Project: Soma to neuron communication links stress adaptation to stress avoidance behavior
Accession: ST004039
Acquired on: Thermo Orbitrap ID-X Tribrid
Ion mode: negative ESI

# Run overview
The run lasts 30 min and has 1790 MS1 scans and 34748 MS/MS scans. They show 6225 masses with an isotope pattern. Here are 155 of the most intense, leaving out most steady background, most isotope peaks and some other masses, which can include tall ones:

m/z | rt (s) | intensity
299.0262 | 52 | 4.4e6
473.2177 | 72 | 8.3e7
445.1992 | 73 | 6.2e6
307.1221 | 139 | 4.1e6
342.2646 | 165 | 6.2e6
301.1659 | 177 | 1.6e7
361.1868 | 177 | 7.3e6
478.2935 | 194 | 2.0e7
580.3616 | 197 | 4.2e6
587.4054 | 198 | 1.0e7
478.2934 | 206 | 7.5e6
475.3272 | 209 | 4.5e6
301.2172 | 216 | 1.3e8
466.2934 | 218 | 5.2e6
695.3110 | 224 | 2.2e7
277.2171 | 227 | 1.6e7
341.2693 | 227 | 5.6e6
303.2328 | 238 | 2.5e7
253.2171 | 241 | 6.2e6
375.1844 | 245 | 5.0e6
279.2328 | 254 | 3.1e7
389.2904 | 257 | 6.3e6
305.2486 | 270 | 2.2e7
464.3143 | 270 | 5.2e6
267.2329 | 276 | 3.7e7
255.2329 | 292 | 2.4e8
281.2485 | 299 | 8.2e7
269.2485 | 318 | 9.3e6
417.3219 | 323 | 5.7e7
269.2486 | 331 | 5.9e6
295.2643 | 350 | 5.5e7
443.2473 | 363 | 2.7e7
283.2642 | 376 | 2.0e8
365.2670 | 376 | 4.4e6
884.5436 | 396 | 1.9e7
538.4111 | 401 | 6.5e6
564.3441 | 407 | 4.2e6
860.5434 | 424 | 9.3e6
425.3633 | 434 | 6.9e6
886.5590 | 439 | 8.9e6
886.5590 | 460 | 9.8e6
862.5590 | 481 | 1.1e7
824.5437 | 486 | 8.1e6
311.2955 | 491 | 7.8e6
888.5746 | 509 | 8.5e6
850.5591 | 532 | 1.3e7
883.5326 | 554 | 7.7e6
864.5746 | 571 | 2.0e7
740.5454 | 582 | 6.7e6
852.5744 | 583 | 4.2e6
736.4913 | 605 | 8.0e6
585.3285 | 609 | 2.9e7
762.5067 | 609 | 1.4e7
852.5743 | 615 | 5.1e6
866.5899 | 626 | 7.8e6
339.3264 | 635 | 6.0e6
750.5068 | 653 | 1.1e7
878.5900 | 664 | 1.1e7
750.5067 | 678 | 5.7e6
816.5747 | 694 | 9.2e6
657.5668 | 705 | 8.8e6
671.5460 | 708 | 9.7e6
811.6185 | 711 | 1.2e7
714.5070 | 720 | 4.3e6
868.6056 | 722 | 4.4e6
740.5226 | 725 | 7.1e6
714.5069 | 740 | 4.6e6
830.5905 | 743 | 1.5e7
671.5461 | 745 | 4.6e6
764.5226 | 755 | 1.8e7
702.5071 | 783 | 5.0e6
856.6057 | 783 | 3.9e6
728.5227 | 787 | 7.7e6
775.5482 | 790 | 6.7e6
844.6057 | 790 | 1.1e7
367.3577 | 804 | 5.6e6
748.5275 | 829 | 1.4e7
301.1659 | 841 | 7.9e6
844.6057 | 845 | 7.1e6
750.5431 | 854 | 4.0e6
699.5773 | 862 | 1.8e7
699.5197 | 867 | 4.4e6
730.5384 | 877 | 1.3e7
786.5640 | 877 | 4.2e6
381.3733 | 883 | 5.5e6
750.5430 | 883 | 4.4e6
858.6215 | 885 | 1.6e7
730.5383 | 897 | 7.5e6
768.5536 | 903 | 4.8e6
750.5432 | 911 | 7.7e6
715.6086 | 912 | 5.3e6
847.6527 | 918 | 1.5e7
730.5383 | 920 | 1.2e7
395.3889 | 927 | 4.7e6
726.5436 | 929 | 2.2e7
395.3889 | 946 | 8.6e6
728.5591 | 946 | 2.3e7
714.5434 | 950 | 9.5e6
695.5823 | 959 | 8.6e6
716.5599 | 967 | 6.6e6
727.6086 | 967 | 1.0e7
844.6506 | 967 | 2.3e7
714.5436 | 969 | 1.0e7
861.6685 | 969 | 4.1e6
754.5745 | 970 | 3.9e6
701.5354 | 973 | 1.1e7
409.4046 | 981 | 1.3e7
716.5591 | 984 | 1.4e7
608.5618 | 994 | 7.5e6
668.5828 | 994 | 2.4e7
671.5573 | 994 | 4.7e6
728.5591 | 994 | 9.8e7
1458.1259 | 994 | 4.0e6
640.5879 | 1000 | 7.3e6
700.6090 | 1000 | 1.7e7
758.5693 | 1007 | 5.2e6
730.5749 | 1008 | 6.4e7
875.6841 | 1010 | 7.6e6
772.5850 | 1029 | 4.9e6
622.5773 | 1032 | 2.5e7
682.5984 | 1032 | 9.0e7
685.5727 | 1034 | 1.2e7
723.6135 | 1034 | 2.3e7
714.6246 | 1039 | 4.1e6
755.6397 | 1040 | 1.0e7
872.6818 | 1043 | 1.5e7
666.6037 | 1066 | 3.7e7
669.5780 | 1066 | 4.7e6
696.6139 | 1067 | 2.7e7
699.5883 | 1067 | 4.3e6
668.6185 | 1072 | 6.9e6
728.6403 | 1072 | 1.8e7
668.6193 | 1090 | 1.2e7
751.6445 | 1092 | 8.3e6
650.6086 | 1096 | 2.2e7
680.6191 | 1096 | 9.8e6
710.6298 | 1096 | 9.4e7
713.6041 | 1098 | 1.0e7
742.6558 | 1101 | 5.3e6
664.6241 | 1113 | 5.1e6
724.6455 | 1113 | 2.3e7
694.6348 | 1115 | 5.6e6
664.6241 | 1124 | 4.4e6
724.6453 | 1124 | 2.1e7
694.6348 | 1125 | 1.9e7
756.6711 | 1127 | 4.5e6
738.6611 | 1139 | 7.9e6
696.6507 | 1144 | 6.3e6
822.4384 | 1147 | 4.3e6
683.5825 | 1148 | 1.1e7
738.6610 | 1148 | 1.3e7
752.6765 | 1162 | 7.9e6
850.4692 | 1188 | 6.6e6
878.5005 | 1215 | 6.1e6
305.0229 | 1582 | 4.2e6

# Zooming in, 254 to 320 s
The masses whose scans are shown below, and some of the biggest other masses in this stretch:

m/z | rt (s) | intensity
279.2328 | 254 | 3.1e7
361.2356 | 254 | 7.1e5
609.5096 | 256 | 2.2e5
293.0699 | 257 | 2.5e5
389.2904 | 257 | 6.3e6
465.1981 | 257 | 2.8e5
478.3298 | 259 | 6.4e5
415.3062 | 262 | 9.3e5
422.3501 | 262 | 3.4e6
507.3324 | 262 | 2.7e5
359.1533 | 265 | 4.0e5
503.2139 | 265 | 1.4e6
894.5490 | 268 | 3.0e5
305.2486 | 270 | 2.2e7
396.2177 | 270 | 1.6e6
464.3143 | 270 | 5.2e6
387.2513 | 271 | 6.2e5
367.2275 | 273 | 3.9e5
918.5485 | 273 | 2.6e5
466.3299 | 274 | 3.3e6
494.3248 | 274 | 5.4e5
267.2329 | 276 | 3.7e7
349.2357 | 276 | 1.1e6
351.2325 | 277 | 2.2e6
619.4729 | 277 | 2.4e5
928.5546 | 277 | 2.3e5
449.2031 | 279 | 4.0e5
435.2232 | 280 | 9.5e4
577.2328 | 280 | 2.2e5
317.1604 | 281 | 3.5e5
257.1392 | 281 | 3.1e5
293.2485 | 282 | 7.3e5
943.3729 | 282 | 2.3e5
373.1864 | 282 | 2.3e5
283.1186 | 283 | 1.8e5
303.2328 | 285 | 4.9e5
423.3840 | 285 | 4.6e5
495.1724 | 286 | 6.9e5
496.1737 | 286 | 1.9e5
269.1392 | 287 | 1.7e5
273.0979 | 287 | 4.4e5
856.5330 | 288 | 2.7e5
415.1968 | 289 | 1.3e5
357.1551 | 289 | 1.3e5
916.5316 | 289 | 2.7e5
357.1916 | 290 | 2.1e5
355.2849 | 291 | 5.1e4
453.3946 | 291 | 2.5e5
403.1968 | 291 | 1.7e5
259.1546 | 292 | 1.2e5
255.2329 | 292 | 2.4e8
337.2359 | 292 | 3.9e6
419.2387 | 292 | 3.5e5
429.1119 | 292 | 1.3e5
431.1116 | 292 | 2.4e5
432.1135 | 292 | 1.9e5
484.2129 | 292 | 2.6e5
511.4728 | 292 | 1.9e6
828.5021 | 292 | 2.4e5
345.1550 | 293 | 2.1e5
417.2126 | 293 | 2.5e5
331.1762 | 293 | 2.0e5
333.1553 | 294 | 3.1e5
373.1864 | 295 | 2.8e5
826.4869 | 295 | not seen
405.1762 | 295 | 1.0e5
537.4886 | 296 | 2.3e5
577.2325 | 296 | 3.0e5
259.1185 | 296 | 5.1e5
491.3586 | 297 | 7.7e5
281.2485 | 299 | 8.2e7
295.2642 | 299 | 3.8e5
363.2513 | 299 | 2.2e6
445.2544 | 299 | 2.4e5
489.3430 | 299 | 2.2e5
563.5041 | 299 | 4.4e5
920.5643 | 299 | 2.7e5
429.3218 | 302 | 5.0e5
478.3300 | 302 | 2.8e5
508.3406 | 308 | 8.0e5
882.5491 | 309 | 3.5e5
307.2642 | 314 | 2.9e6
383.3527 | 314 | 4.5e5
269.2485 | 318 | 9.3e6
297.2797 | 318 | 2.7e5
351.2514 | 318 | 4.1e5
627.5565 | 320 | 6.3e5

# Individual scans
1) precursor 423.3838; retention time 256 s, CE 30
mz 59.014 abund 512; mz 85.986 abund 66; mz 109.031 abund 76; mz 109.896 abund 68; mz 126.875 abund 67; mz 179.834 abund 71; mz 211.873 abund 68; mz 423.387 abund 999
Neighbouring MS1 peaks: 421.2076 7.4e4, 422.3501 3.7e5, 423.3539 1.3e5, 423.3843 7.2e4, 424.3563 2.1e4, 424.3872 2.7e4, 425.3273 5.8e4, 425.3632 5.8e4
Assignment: Tentative formulas, best first: C27H51O3- 0.29. The spectrum may be mixed.

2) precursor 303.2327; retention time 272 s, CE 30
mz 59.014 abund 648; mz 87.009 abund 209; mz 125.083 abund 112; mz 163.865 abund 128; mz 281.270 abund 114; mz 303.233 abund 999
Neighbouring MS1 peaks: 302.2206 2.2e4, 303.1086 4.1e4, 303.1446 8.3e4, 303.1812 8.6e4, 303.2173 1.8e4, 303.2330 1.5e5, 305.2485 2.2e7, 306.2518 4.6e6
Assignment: The ion is C20H31O2-. This scan alone may not settle the call. Estimated probability 0.98. The spectrum may be mixed.
Annotated peaks: 303.233 C20H31O2- precursor; 59.014 C2H3O2-

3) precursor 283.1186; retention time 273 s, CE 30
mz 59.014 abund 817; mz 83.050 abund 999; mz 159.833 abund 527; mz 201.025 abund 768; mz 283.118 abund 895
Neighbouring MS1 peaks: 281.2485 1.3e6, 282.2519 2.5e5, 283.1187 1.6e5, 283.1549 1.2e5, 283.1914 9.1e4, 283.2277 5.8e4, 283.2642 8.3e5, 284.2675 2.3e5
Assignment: Tentative composition C14H19O6-. Estimated probability 0.64. The spectrum may be mixed.
Annotated peaks: 283.118 C14H19O6- precursor; 83.050 C5H7O-; 59.014 C2H3O2-

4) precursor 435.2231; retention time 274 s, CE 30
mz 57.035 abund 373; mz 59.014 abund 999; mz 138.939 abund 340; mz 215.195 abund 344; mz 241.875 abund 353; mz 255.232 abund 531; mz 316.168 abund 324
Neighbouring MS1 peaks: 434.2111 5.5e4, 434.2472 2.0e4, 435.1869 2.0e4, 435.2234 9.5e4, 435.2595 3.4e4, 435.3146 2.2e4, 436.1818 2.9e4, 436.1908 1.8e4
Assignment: Tentative composition C20H35O10-. This ion alone may not settle the call. Estimated probability 0.84.
Annotated peaks: 316.168 C19H24O4-•; 255.232 C16H31O2-; 59.014 C2H3O2-; 57.035 C3H5O-

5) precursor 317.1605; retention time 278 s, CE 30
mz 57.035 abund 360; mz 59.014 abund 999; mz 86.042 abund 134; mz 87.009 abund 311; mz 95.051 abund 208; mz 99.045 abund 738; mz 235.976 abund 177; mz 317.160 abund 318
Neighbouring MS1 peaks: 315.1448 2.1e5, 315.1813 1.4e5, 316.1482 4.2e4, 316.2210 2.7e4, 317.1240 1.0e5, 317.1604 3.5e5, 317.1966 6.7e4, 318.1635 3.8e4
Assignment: The ion is C15H25O7-. Estimated probability 0.92.
Annotated peaks: 317.160 C15H25O7- precursor; 99.045 C5H7O2-; 95.051 C6H7O-; 87.009 C3H3O3-; 59.014 C2H3O2-; 57.035 C3H5O-

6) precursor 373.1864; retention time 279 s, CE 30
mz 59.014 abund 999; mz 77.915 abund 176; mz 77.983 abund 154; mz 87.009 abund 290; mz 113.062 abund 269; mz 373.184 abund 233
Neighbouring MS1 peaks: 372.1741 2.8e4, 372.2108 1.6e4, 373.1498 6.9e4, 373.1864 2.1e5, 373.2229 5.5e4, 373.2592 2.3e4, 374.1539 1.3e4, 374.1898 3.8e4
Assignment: The ion is C18H29O8-. Estimated probability 0.91.
Annotated peaks: 373.184 C18H29O8- precursor; 113.062 C6H9O2-; 87.009 C3H3O3-; 59.014 C2H3O2-

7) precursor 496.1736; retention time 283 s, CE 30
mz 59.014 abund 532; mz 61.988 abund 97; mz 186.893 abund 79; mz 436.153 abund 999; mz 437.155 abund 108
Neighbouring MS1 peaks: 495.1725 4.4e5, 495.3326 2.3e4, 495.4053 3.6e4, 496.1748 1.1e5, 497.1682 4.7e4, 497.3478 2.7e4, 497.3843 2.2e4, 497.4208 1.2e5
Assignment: Precursor ion composition C22H26F3N5O3P-; no structure assigned.

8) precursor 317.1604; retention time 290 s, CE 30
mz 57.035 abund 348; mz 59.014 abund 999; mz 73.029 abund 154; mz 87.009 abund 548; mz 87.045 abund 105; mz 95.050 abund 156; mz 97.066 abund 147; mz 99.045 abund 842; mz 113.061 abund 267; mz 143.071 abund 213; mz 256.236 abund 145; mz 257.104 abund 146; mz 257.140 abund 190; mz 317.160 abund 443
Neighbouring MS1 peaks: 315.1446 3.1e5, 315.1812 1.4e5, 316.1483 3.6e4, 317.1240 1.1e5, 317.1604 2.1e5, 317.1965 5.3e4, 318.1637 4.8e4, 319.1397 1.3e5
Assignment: Tentative composition C15H25O7-. Estimated probability 0.69.
Annotated peaks: 317.160 C15H25O7- precursor; 257.140 C13H21O5-; 257.104 C12H17O6-; 143.071 C7H11O3-; 113.061 C6H9O2-; 99.045 C5H7O2-; 97.066 C6H9O-; 95.050 C6H7O-; 87.045 C4H7O2-; 87.009 C3H3O3-; 73.029 C3H5O2-; 59.014 C2H3O2-; 57.035 C3H5O-

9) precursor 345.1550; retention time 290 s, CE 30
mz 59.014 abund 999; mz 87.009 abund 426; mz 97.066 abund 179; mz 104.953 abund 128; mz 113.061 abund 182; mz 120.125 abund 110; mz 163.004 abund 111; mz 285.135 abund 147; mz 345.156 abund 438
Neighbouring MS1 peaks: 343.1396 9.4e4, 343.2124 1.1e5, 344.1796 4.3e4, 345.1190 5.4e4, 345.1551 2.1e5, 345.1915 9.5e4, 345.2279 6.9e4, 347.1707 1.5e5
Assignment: The ion is C16H25O8-. Estimated probability 0.97.
Annotated peaks: 345.156 C16H25O8- precursor; 285.135 C14H21O6-; 113.061 C6H9O2-; 97.066 C6H9O-; 87.009 C3H3O3-; 59.014 C2H3O2-

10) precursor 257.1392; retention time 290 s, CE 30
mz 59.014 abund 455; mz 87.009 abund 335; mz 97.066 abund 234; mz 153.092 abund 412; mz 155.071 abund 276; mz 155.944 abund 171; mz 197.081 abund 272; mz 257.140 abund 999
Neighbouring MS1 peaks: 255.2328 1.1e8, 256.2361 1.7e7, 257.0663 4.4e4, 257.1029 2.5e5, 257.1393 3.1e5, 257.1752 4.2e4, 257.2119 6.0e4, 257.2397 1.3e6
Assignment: The ion is C13H21O5-. Estimated probability 1.00.
Annotated peaks: 257.140 C13H21O5- precursor; 197.081 C10H13O4-; 155.071 C8H11O3-; 153.092 C9H13O2-; 97.066 C6H9O-; 87.009 C3H3O3-; 59.014 C2H3O2-

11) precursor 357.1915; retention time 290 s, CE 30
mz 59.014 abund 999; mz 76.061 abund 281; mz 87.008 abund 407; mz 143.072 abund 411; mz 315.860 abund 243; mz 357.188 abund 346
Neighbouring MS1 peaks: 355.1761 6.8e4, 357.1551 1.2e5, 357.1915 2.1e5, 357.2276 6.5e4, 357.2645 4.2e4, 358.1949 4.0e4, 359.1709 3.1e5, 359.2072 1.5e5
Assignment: The ion is C18H29O7-. Estimated probability 0.98.
Annotated peaks: 357.188 C18H29O7- precursor; 143.072 C7H11O3-; 87.008 C3H3O3-; 59.014 C2H3O2-

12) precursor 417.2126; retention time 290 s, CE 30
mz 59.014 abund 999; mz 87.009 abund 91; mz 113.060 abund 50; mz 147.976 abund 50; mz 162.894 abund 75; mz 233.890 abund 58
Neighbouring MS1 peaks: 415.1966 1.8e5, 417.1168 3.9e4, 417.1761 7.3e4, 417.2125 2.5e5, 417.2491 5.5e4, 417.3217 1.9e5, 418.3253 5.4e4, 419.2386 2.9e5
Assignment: The ion is C20H33O9-. Estimated probability 0.97.
Annotated peaks: 87.009 C3H3O3-; 59.014 C2H3O2-

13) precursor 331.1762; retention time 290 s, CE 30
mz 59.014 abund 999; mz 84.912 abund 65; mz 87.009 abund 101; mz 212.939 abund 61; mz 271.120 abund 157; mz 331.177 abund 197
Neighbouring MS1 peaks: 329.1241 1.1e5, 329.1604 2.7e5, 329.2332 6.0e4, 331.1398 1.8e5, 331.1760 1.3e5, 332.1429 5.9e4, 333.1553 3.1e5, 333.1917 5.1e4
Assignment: The ion is C16H27O7-. Estimated probability 0.98.
Annotated peaks: 331.177 C16H27O7- precursor; 87.009 C3H3O3-; 59.014 C2H3O2-

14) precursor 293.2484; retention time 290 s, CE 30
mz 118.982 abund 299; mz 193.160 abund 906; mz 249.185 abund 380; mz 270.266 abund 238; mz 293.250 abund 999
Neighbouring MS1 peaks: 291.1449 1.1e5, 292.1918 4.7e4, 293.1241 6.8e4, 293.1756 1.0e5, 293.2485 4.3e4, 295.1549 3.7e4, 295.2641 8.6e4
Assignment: The ion is C19H33O2-. Estimated probability 0.98.
Annotated peaks: 293.250 C19H33O2- precursor; 249.185 C16H25O2-; 193.160 C13H21O-

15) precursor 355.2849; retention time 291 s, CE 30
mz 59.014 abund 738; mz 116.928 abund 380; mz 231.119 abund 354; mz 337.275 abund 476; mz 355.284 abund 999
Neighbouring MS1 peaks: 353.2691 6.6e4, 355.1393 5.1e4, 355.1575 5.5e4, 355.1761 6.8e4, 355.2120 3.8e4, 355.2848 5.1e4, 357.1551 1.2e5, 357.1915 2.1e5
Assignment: The ion is C21H39O4-. Estimated probability 0.99.
Annotated peaks: 355.284 C21H39O4- precursor; 337.275 C21H37O3-; 59.014 C2H3O2-

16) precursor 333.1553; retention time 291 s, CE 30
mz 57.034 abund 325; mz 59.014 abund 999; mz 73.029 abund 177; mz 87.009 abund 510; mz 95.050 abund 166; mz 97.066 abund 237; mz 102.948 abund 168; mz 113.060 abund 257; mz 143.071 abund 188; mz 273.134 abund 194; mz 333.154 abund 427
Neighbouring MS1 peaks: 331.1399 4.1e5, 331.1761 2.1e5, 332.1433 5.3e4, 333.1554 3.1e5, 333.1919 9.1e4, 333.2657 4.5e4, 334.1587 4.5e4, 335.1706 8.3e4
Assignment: The ion is C15H25O8-. Estimated probability 0.98.
Annotated peaks: 333.154 C15H25O8- precursor; 273.134 C13H21O6-; 143.071 C7H11O3-; 113.060 C6H9O2-; 97.066 C6H9O-; 95.050 C6H7O-; 87.009 C3H3O3-; 73.029 C3H5O2-; 59.014 C2H3O2-; 57.034 C3H5O-

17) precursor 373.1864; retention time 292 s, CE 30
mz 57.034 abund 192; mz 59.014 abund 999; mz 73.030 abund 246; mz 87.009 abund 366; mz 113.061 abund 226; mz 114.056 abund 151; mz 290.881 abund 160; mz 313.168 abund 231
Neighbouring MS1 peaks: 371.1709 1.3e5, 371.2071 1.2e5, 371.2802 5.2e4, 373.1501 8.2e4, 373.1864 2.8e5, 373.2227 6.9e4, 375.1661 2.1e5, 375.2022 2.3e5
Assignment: The ion is C18H29O8-. Estimated probability 0.98.
Annotated peaks: 113.061 C6H9O2-; 87.009 C3H3O3-; 73.030 C3H5O2-; 59.014 C2H3O2-; 57.034 C3H5O-

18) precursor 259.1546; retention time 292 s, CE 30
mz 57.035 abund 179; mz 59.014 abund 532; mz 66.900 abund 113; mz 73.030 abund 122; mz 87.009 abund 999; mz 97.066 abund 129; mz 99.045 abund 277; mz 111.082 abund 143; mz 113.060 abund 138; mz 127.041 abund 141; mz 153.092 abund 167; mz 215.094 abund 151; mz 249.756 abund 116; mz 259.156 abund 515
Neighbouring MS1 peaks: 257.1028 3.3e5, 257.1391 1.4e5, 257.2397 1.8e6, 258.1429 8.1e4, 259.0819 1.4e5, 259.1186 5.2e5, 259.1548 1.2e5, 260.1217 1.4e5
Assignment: The ion is C13H23O5-. Estimated probability 1.00.
Annotated peaks: 259.156 C13H23O5- precursor; 153.092 C9H13O2-; 127.041 C6H7O3-; 113.060 C6H9O2-; 111.082 C7H11O-; 99.045 C5H7O2-; 97.066 C6H9O-; 87.009 C3H3O3-; 73.030 C3H5O2-; 59.014 C2H3O2-; 57.035 C3H5O-

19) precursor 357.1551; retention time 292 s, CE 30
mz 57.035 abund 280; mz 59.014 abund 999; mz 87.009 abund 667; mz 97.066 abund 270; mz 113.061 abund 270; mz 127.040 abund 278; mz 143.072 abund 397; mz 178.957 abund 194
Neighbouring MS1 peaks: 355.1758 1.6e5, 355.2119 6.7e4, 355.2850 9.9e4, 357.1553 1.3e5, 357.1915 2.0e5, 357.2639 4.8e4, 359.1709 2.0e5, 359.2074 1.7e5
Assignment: The ion is C17H25O8-. Estimated probability 0.96.
Annotated peaks: 143.072 C7H11O3-; 127.040 C6H7O3-; 113.061 C6H9O2-; 97.066 C6H9O-; 87.009 C3H3O3-; 59.014 C2H3O2-; 57.035 C3H5O-

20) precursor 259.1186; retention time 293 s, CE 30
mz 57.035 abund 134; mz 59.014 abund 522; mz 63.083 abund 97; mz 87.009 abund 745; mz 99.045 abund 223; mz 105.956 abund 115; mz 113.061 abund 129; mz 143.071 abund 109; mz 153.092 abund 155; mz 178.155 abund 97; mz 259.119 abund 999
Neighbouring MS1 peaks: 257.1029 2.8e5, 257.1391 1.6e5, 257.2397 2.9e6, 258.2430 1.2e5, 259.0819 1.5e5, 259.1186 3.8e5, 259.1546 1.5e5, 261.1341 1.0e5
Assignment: The ion is C12H19O6-. Estimated probability 1.00.
Annotated peaks: 259.119 C12H19O6- precursor; 153.092 C9H13O2-; 143.071 C7H11O3-; 113.061 C6H9O2-; 99.045 C5H7O2-; 87.009 C3H3O3-; 59.014 C2H3O2-; 57.035 C3H5O-

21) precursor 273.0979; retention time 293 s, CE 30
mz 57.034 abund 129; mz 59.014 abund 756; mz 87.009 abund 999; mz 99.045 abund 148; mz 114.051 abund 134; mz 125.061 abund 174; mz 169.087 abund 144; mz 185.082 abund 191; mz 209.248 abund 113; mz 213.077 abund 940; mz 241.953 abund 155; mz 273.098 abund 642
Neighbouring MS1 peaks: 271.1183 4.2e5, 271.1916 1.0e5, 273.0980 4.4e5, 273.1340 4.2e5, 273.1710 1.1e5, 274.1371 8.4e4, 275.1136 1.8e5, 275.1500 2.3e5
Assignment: The ion is C12H17O7-. Estimated probability 0.99.
Annotated peaks: 273.098 C12H17O7- precursor; 213.077 C10H13O5-; 185.082 C9H13O4-; 169.087 C9H13O3-; 125.061 C7H9O2-; 99.045 C5H7O2-; 87.009 C3H3O3-; 59.014 C2H3O2-; 57.034 C3H5O-

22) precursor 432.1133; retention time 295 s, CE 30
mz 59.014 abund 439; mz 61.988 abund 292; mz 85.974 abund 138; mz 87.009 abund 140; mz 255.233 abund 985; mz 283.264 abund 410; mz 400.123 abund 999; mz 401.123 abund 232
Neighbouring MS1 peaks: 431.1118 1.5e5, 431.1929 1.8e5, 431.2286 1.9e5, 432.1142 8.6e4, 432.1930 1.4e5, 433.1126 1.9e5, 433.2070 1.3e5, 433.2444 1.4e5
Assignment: Unknown. The spectrum may be mixed.

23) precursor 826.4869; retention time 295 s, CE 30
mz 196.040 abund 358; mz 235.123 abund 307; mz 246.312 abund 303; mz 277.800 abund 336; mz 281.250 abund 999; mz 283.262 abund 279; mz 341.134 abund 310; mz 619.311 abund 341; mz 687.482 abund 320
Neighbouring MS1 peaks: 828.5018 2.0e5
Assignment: Tentative composition C43H73NO12P-.

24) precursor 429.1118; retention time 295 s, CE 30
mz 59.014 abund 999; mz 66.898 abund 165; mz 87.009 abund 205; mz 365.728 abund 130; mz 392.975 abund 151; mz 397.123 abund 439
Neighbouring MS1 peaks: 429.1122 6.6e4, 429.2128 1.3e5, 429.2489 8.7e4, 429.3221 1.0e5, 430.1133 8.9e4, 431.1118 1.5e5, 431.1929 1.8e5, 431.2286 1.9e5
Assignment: No annotation. The spectrum may be mixed.

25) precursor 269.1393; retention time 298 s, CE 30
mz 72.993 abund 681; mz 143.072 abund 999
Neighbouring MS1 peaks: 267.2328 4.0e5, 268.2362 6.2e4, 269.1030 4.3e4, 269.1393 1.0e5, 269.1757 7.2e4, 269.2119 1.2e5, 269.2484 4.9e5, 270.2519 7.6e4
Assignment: Tentative composition C14H21O5-. This scan alone may not settle the call. Estimated probability 0.88. The spectrum may be mixed.
Annotated peaks: 143.072 C7H11O3-; 72.993 C2HO3-

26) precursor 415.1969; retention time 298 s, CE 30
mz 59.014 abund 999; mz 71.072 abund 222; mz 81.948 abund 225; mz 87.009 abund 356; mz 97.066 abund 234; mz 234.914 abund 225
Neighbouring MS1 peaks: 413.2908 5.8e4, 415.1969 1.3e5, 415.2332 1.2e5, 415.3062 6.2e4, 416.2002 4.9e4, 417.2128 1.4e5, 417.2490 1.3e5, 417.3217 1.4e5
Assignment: Tentative composition C20H31O9-. Estimated probability 0.88. The spectrum may be mixed.
Annotated peaks: 97.066 C6H9O-; 87.009 C3H3O3-; 59.014 C2H3O2-

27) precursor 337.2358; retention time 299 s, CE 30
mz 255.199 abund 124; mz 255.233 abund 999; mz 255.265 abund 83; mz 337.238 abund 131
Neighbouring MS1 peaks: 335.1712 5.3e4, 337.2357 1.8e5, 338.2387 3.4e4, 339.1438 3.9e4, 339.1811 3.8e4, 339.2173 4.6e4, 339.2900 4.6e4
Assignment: Tentative composition C18H34NaO4-. This ion alone may not settle the call. Estimated probability 0.63.
Annotated peaks: 337.238 C18H34NaO4- precursor; 255.233 C16H31O2-

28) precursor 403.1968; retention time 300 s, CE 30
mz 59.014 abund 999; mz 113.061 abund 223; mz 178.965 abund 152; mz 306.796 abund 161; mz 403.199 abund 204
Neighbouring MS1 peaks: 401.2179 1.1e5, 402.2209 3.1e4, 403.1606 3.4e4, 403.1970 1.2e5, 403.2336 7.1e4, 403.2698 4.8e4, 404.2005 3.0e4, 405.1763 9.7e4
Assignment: The ion is C19H31O9-. This scan alone may not settle the call. Estimated probability 0.94. The spectrum may be mixed.
Annotated peaks: 403.199 C19H31O9- precursor; 113.061 C6H9O2-; 59.014 C2H3O2-

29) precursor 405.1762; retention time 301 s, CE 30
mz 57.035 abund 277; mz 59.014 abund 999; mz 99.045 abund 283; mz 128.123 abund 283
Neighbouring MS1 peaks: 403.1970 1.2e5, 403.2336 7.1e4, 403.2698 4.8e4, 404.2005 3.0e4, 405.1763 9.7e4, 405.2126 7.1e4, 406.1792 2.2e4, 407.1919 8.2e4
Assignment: Tentative composition C18H29O10-. Estimated probability 0.88.
Annotated peaks: 99.045 C5H7O2-; 59.014 C2H3O2-; 57.035 C3H5O-

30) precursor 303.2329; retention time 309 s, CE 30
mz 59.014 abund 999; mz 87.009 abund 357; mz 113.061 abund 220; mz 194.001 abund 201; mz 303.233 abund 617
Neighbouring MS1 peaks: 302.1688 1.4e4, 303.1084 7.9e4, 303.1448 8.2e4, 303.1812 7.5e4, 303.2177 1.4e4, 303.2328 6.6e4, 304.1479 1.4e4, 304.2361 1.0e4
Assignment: Ion C20H31O2-, likely [M-H]- of C20H32O2; structure open. This scan alone may not settle the call. Estimated probability 0.71. The spectrum may be mixed.
Annotated peaks: 303.233 C20H31O2- precursor; 113.061 C6H9O2-; 59.014 C2H3O2-

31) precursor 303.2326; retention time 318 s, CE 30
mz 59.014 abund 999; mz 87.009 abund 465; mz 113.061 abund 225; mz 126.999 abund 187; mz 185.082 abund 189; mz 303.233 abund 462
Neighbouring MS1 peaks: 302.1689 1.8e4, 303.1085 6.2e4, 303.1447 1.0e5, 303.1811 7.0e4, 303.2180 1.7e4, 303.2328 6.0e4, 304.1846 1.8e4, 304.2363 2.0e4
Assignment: Tentative composition C20H31O2-. May be an in-source fragment. Estimated probability 0.68. The spectrum may be mixed.
Annotated peaks: 303.233 C20H31O2- precursor; 113.061 C6H9O2-; 59.014 C2H3O2-

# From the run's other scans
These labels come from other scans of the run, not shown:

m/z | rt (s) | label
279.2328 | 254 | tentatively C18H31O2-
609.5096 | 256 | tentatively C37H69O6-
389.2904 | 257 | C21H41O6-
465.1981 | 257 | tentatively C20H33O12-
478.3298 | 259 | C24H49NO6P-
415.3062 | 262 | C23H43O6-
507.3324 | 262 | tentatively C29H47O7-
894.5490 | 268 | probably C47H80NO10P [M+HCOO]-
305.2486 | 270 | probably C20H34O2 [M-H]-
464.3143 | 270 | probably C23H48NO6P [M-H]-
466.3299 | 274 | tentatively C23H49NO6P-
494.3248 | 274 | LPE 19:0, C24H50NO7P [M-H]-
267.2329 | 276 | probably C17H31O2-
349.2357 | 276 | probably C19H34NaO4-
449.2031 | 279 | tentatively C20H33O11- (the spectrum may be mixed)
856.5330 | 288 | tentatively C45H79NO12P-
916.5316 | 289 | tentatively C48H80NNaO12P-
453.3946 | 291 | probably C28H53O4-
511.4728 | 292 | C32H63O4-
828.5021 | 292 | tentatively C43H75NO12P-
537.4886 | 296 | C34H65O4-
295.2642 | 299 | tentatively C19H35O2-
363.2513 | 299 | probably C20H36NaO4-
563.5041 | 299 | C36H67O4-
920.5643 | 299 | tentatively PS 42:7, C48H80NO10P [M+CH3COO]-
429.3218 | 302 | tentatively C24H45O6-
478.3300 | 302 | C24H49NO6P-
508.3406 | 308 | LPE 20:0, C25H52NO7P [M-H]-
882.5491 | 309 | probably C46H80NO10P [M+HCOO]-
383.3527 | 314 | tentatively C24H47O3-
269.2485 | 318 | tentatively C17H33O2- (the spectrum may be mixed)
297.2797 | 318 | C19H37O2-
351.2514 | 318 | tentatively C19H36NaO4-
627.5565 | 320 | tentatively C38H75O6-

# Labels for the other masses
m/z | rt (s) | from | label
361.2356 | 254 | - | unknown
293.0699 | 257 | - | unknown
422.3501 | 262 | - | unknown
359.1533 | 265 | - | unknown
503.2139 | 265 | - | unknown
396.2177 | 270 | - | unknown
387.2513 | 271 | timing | probably [M-H+CH3COONa]- of the molecule that gives 305.2486 (C20H34O2)
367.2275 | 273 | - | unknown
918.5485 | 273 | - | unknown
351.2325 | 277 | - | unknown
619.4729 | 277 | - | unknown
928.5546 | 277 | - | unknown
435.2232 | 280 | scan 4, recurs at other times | tentatively C20H35O10- (perhaps background, or a peak's tail)
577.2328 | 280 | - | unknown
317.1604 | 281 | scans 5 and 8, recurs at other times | C15H25O7- (perhaps background, or a peak's tail)
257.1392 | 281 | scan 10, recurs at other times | C13H21O5- (perhaps background, or a peak's tail)
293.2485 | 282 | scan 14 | C19H33O2-
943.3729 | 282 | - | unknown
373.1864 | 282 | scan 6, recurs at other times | C18H29O8- (perhaps background, or a peak's tail)
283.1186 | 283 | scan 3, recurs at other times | tentatively C14H19O6- (the spectrum may be mixed) (perhaps background, or a peak's tail)
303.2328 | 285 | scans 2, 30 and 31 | probably C20H32O2 [M-H]- (the spectrum may be mixed)
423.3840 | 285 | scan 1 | unknown
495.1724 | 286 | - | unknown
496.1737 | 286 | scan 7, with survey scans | probably an isotope peak of 495.1724, and not the ion that its scan alone suggests
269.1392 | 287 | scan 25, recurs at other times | tentatively C14H21O5- (the spectrum may be mixed) (perhaps background, or a peak's tail)
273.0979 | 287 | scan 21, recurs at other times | C12H17O7- (perhaps background, or a peak's tail)
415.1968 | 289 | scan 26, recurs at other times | tentatively C20H31O9- (the spectrum may be mixed) (perhaps background, or a peak's tail)
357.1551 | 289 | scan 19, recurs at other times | C17H25O8- (perhaps background, or a peak's tail)
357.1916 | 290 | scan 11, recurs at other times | C18H29O7- (perhaps background, or a peak's tail)
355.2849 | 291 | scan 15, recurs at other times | C21H39O4- (perhaps background, or a peak's tail)
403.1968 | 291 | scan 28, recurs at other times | probably C19H31O9- (the spectrum may be mixed) (perhaps background, or a peak's tail)
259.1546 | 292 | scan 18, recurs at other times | C13H23O5- (perhaps background, or a peak's tail)
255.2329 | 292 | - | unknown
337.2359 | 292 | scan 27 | tentatively C18H34NaO4-
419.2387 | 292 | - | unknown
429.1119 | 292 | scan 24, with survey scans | probably an isotope peak of 427.1138
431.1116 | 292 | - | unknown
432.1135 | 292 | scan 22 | unknown
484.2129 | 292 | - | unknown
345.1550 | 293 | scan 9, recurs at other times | C16H25O8- (perhaps background, or a peak's tail)
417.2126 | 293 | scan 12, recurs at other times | C20H33O9- (perhaps background, or a peak's tail)
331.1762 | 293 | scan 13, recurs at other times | C16H27O7- (perhaps background, or a peak's tail)
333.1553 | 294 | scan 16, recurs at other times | C15H25O8- (perhaps background, or a peak's tail)
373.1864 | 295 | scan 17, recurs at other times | C18H29O8- (perhaps background, or a peak's tail)
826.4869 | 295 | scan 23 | tentatively C43H73NO12P- (not in the survey scan, so doubtful)
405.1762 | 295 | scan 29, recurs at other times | tentatively C18H29O10- (perhaps background, or a peak's tail)
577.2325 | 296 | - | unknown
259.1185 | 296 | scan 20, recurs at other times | C12H19O6- (perhaps background, or a peak's tail)
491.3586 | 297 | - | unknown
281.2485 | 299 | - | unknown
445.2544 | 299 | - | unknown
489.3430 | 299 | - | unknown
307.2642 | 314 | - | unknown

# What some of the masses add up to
- At 270 s, 2 masses probably come from one molecule, C20H34O2: 305.2486 [M-H]- and 387.2513 [M-H+CH3COONa]-.